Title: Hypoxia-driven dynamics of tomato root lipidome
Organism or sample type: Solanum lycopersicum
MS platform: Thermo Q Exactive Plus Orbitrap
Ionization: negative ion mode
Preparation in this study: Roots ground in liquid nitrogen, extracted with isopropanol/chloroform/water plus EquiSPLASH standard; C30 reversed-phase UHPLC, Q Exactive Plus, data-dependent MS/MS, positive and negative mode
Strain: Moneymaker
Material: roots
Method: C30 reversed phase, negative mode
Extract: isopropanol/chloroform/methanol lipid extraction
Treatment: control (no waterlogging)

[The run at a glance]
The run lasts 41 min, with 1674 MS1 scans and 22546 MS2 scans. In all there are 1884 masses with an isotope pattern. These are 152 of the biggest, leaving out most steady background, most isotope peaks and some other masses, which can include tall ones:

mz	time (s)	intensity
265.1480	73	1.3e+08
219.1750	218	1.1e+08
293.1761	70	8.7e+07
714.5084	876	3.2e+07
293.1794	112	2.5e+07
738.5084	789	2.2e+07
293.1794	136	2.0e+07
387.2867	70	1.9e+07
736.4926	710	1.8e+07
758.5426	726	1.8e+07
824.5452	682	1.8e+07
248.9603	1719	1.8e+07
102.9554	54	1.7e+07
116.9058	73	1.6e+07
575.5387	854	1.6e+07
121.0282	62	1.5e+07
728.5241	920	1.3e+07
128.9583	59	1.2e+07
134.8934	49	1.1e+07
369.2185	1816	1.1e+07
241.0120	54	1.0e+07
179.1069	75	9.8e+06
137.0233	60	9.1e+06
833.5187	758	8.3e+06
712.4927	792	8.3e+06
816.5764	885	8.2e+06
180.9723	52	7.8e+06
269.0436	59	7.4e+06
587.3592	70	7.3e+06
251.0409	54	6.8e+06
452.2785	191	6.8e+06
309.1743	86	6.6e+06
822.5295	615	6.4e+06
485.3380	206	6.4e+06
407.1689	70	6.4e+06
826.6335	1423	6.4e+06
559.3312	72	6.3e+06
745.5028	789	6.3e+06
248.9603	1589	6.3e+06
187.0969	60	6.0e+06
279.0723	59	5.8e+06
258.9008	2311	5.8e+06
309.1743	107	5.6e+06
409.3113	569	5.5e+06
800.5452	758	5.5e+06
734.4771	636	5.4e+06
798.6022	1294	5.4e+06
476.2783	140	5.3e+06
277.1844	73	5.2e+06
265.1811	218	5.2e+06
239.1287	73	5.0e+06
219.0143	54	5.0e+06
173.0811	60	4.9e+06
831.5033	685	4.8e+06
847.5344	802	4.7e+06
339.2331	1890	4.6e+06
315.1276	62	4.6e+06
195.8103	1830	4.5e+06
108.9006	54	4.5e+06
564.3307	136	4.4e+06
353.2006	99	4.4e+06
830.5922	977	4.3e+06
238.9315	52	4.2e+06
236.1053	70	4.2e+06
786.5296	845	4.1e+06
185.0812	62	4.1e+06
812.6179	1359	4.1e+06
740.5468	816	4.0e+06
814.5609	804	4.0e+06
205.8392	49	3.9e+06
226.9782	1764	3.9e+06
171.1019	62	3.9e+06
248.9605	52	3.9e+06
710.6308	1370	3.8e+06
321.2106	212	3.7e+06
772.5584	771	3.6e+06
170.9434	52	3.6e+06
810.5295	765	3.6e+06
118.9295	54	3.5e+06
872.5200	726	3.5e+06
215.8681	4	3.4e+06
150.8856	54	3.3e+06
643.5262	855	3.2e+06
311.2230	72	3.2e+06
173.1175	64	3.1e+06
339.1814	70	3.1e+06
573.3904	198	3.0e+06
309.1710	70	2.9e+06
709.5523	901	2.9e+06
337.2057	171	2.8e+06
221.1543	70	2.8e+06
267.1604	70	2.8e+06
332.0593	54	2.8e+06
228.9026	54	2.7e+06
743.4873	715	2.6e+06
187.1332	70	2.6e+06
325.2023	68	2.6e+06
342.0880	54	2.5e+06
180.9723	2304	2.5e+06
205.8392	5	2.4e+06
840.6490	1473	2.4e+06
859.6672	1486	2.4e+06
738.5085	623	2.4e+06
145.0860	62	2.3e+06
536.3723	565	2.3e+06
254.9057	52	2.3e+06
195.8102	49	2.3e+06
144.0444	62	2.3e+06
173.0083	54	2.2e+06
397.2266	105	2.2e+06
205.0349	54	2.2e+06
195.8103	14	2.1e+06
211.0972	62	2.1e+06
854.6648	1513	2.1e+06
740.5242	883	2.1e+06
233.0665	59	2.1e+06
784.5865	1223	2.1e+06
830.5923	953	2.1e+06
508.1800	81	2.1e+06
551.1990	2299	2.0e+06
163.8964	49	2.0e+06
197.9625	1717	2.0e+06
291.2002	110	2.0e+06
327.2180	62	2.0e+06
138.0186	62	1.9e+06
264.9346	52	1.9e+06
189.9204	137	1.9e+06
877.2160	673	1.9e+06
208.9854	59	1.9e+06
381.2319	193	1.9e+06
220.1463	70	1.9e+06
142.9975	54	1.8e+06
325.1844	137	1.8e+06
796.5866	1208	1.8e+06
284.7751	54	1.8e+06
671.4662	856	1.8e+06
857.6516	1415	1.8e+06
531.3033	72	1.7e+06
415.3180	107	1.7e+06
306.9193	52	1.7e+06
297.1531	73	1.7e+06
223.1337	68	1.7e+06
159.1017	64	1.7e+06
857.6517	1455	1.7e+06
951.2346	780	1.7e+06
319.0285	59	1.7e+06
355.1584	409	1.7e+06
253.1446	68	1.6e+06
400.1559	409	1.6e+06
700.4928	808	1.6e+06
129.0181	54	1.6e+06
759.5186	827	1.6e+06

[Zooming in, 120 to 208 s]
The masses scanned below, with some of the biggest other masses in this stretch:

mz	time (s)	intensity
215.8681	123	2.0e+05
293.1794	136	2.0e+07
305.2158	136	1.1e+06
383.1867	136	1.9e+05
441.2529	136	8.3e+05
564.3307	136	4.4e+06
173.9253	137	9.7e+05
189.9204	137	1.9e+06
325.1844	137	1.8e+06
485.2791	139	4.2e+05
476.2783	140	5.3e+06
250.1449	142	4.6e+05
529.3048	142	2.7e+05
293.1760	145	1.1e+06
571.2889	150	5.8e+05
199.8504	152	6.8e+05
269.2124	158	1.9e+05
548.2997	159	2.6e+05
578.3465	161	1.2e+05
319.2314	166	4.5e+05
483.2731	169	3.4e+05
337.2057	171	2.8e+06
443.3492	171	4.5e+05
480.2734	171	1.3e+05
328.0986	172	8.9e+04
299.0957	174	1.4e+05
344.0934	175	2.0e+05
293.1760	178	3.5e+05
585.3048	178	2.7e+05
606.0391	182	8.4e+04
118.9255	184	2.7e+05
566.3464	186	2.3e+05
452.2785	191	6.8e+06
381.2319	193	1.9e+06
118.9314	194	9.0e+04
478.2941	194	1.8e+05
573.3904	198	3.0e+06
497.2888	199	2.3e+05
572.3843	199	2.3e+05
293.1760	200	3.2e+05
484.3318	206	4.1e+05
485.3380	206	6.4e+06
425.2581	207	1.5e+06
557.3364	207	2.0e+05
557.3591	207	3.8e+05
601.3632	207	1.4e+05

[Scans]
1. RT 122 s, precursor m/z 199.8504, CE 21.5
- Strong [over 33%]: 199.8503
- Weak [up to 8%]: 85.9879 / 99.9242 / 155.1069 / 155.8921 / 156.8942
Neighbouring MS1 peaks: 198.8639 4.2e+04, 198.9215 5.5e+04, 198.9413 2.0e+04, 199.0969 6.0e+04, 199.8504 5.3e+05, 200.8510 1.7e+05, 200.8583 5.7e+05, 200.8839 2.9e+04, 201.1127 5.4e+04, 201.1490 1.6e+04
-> Likely inorganic or metal-containing ion.

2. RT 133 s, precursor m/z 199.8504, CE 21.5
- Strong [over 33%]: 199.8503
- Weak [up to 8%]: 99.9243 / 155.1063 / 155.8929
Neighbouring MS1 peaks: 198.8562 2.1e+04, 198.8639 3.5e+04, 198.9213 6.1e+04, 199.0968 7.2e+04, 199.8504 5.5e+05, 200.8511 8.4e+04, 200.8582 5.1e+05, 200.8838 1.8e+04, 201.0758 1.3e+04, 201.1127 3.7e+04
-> Likely inorganic or metal-containing ion. This scan alone may not settle the call.

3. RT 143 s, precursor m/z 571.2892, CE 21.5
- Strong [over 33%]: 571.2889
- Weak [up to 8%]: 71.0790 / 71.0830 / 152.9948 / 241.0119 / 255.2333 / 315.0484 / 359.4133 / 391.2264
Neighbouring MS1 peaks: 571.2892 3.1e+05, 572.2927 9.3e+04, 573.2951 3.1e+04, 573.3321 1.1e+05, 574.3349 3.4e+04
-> Fragments: 391.2264 C19H36O6P-, 255.2333 C16H31O2-. Fragments are those of a lysophosphatidylinositol. Mass fits LPI 16:0, C25H49O12P, as [M-H]-. Branching and the place of the chain on the backbone are not determined.

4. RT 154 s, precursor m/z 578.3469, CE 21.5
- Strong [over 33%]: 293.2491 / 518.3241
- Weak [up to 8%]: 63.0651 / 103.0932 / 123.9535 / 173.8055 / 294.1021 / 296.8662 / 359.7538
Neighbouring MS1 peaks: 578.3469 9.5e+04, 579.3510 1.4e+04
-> Lipid: LPC 19:2 (C27H52NO7P, [M+HCOO]-). Double-bond position and branching are not determined.

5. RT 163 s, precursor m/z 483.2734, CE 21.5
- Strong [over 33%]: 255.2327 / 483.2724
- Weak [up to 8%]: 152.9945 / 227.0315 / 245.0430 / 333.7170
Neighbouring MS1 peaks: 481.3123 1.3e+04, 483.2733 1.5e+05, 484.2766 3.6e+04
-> Level 3: LPG 16:0 | C22H45O9P | [M-H]-. Branching and the place of the chain on the backbone are not determined.

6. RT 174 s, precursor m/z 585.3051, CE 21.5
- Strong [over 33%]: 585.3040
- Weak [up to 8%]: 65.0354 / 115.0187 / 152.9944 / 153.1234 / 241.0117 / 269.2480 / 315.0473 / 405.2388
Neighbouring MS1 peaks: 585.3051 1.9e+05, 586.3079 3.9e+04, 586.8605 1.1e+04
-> Assigned ions: 269.2480 C17H33O2-, 241.0117 C6H10O8P-. Lipid: LPI 17:0 (C26H51O12P, [M-H]-).

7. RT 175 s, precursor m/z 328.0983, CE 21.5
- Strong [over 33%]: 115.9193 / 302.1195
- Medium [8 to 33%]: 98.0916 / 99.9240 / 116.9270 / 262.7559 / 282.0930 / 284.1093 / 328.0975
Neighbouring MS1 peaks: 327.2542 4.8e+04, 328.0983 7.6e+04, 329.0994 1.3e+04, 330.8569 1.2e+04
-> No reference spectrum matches. No confident formula. Mass differences fit CO2 to 284.1093, CH2O2 to 282.0930.

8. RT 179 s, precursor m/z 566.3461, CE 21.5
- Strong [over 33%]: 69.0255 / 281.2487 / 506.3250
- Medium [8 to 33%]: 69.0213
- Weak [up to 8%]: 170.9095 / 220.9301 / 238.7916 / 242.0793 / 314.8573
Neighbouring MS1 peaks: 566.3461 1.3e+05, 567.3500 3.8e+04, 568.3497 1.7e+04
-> Fragments are those of a lysophosphatidylcholine. Mass fits LPC 18:1, C26H52NO7P, as [M+HCOO]-.

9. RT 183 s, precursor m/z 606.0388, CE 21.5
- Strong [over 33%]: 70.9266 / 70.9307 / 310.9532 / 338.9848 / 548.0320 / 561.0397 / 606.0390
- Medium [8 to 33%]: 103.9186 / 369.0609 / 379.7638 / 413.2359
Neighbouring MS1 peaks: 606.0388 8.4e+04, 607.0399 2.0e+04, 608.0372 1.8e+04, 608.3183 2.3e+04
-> Likely inorganic or metal-containing ion.

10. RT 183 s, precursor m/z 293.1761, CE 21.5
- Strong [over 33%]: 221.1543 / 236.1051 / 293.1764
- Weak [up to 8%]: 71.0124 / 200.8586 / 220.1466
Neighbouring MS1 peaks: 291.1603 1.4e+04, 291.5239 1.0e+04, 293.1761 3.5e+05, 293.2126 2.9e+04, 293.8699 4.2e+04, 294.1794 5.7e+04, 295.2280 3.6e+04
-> The ion is C17H25O4-.

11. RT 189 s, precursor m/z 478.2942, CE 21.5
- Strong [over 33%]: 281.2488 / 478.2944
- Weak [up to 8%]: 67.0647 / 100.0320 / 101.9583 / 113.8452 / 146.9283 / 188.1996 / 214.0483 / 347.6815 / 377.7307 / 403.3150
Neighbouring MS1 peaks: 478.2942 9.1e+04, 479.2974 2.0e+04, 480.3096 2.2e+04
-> Level 3: LPE 18:1 | C23H46NO7P | [M-H]-.

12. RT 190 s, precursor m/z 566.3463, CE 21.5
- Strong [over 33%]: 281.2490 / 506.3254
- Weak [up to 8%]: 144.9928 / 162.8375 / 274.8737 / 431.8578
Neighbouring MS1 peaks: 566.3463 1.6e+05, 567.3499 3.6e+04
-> Fragments are those of a lysophosphatidylcholine. Mass fits LPC 18:1, C26H52NO7P, as [M+HCOO]-.

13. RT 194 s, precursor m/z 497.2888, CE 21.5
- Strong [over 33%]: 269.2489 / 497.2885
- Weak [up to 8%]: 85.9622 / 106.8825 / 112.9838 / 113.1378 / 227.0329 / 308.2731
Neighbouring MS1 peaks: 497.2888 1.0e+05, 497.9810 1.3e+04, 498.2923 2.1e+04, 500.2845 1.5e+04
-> Assigned product ions: 269.2489 C17H33O2-, 227.0329 C6H12O7P-. Ion C23H46O9P-, likely [M-H]- of C23H47O9P; structure open. Likely class: Glycerophospholipids.

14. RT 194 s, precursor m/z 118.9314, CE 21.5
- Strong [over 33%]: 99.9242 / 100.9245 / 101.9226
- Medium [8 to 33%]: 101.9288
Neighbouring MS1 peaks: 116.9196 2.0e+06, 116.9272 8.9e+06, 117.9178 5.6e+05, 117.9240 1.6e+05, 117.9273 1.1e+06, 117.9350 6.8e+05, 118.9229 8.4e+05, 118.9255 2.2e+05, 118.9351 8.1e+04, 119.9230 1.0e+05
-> Likely inorganic or metal-containing ion. The spectrum may be mixed.

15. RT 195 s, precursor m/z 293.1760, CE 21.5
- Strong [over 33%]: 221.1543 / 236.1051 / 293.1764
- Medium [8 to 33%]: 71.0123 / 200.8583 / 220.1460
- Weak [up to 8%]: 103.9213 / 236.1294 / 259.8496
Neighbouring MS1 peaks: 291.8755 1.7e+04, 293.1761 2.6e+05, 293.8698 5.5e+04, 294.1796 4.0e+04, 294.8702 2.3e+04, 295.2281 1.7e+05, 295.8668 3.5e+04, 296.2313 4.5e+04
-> Ion C17H25O4-, likely [M-H]- of C17H26O4; structure open.
Chance of each structure for C17H26O4 [M-H]-:
- CC(C)(C)C1=CC(O)(CCC(=O)O)C=C(C(C)(C)C)C1=O, p=0.37
- CCOC(=O)C1=CC(O)(C(C)(C)C)C(=O)C(C(C)(C)C)=C1, p=0.04
- (3,5-ditert-butyl-4-hydroxyphenyl) 3-hydroxypropanoate, CC(C)(C)c1cc(OC(=O)CCO)cc(C(C)(C)C)c1O, p=0.04
- something else, p=0.55

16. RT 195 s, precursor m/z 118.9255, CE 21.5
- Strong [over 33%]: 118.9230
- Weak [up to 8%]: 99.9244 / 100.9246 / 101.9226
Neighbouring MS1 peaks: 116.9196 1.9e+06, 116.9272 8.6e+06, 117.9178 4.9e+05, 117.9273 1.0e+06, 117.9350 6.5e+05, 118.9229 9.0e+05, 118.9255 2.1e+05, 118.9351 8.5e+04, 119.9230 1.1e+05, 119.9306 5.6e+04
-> Likely inorganic or metal-containing ion.

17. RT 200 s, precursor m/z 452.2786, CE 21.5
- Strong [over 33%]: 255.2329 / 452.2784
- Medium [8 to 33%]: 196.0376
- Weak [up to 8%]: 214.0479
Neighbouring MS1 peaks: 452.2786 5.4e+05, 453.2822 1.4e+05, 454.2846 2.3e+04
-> [M-H]- of LPE 16:0, C21H44NO7P (rule-based lipid annotation). Branching and the place of the chain on the backbone are not determined.

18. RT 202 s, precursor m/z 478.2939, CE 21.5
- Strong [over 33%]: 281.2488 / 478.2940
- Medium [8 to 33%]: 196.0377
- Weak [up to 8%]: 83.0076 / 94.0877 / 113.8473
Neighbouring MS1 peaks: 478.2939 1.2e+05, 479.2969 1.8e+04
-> Peaks explained: 281.2488 C18H33O2-, 196.0377 C5H11NO5P-. LPE 18:1, C23H46NO7P, [M-H]-; lysophosphatidylethanolamine by its class-specific fragments. Double-bond position and branching are not determined.

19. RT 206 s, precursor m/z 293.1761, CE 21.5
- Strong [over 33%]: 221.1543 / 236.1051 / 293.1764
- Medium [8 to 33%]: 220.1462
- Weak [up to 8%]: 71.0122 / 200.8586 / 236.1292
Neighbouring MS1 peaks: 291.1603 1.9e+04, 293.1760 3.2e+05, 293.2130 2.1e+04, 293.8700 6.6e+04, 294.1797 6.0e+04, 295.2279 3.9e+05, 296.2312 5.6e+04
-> Ion C17H25O4-, likely [M-H]- of C17H26O4; structure open.
Chance of each structure for C17H26O4 [M-H]-:
- CC(C)(C)C1=CC(O)(CCC(=O)O)C=C(C(C)(C)C)C1=O, p=0.37
- CCOC(=O)C1=CC(O)(C(C)(C)C)C(=O)C(C(C)(C)C)=C1, p=0.04
- (3,5-ditert-butyl-4-hydroxyphenyl) 3-hydroxypropanoate, CC(C)(C)c1cc(OC(=O)CCO)cc(C(C)(C)C)c1O, p=0.04
- something else, p=0.55

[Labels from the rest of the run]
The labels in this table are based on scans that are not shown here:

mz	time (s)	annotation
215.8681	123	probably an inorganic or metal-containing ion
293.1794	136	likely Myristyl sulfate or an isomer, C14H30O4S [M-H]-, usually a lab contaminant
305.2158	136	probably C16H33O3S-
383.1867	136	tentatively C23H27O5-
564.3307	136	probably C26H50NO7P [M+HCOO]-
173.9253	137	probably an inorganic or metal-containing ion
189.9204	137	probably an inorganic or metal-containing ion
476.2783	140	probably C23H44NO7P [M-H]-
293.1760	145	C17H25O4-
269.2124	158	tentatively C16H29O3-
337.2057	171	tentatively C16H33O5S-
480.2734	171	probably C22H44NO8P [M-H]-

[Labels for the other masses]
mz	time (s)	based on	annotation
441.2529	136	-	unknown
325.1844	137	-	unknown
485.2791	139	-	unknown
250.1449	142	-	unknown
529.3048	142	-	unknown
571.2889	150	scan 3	LPI 16:0, C25H49O12P [M-H]-
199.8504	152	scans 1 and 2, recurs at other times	probably an inorganic or metal-containing ion (perhaps background, or a peak's tail)
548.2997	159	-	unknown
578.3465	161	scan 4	LPC 19:2, C27H52NO7P [M+HCOO]-
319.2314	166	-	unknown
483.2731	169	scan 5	LPG 16:0, C22H45O9P [M-H]-
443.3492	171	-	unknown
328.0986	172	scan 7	unknown
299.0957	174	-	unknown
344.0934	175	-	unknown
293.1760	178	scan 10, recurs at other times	C17H25O4- (perhaps background, or a peak's tail)
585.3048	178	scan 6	LPI 17:0, C26H51O12P [M-H]-
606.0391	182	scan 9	probably an inorganic or metal-containing ion
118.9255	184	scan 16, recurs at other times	probably an inorganic or metal-containing ion (perhaps background, or a peak's tail)
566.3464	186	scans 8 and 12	LPC 18:1, C26H52NO7P [M+HCOO]-
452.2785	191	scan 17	LPE 16:0, C21H44NO7P [M-H]-
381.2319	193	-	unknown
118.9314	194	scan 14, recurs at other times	probably an inorganic or metal-containing ion (perhaps background, or a peak's tail)
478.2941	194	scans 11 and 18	LPE 18:1, C23H46NO7P [M-H]-
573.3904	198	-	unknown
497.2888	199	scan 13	probably C23H47O9P [M-H]-
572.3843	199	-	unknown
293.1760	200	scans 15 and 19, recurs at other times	probably C17H26O4 [M-H]- (perhaps background, or a peak's tail)
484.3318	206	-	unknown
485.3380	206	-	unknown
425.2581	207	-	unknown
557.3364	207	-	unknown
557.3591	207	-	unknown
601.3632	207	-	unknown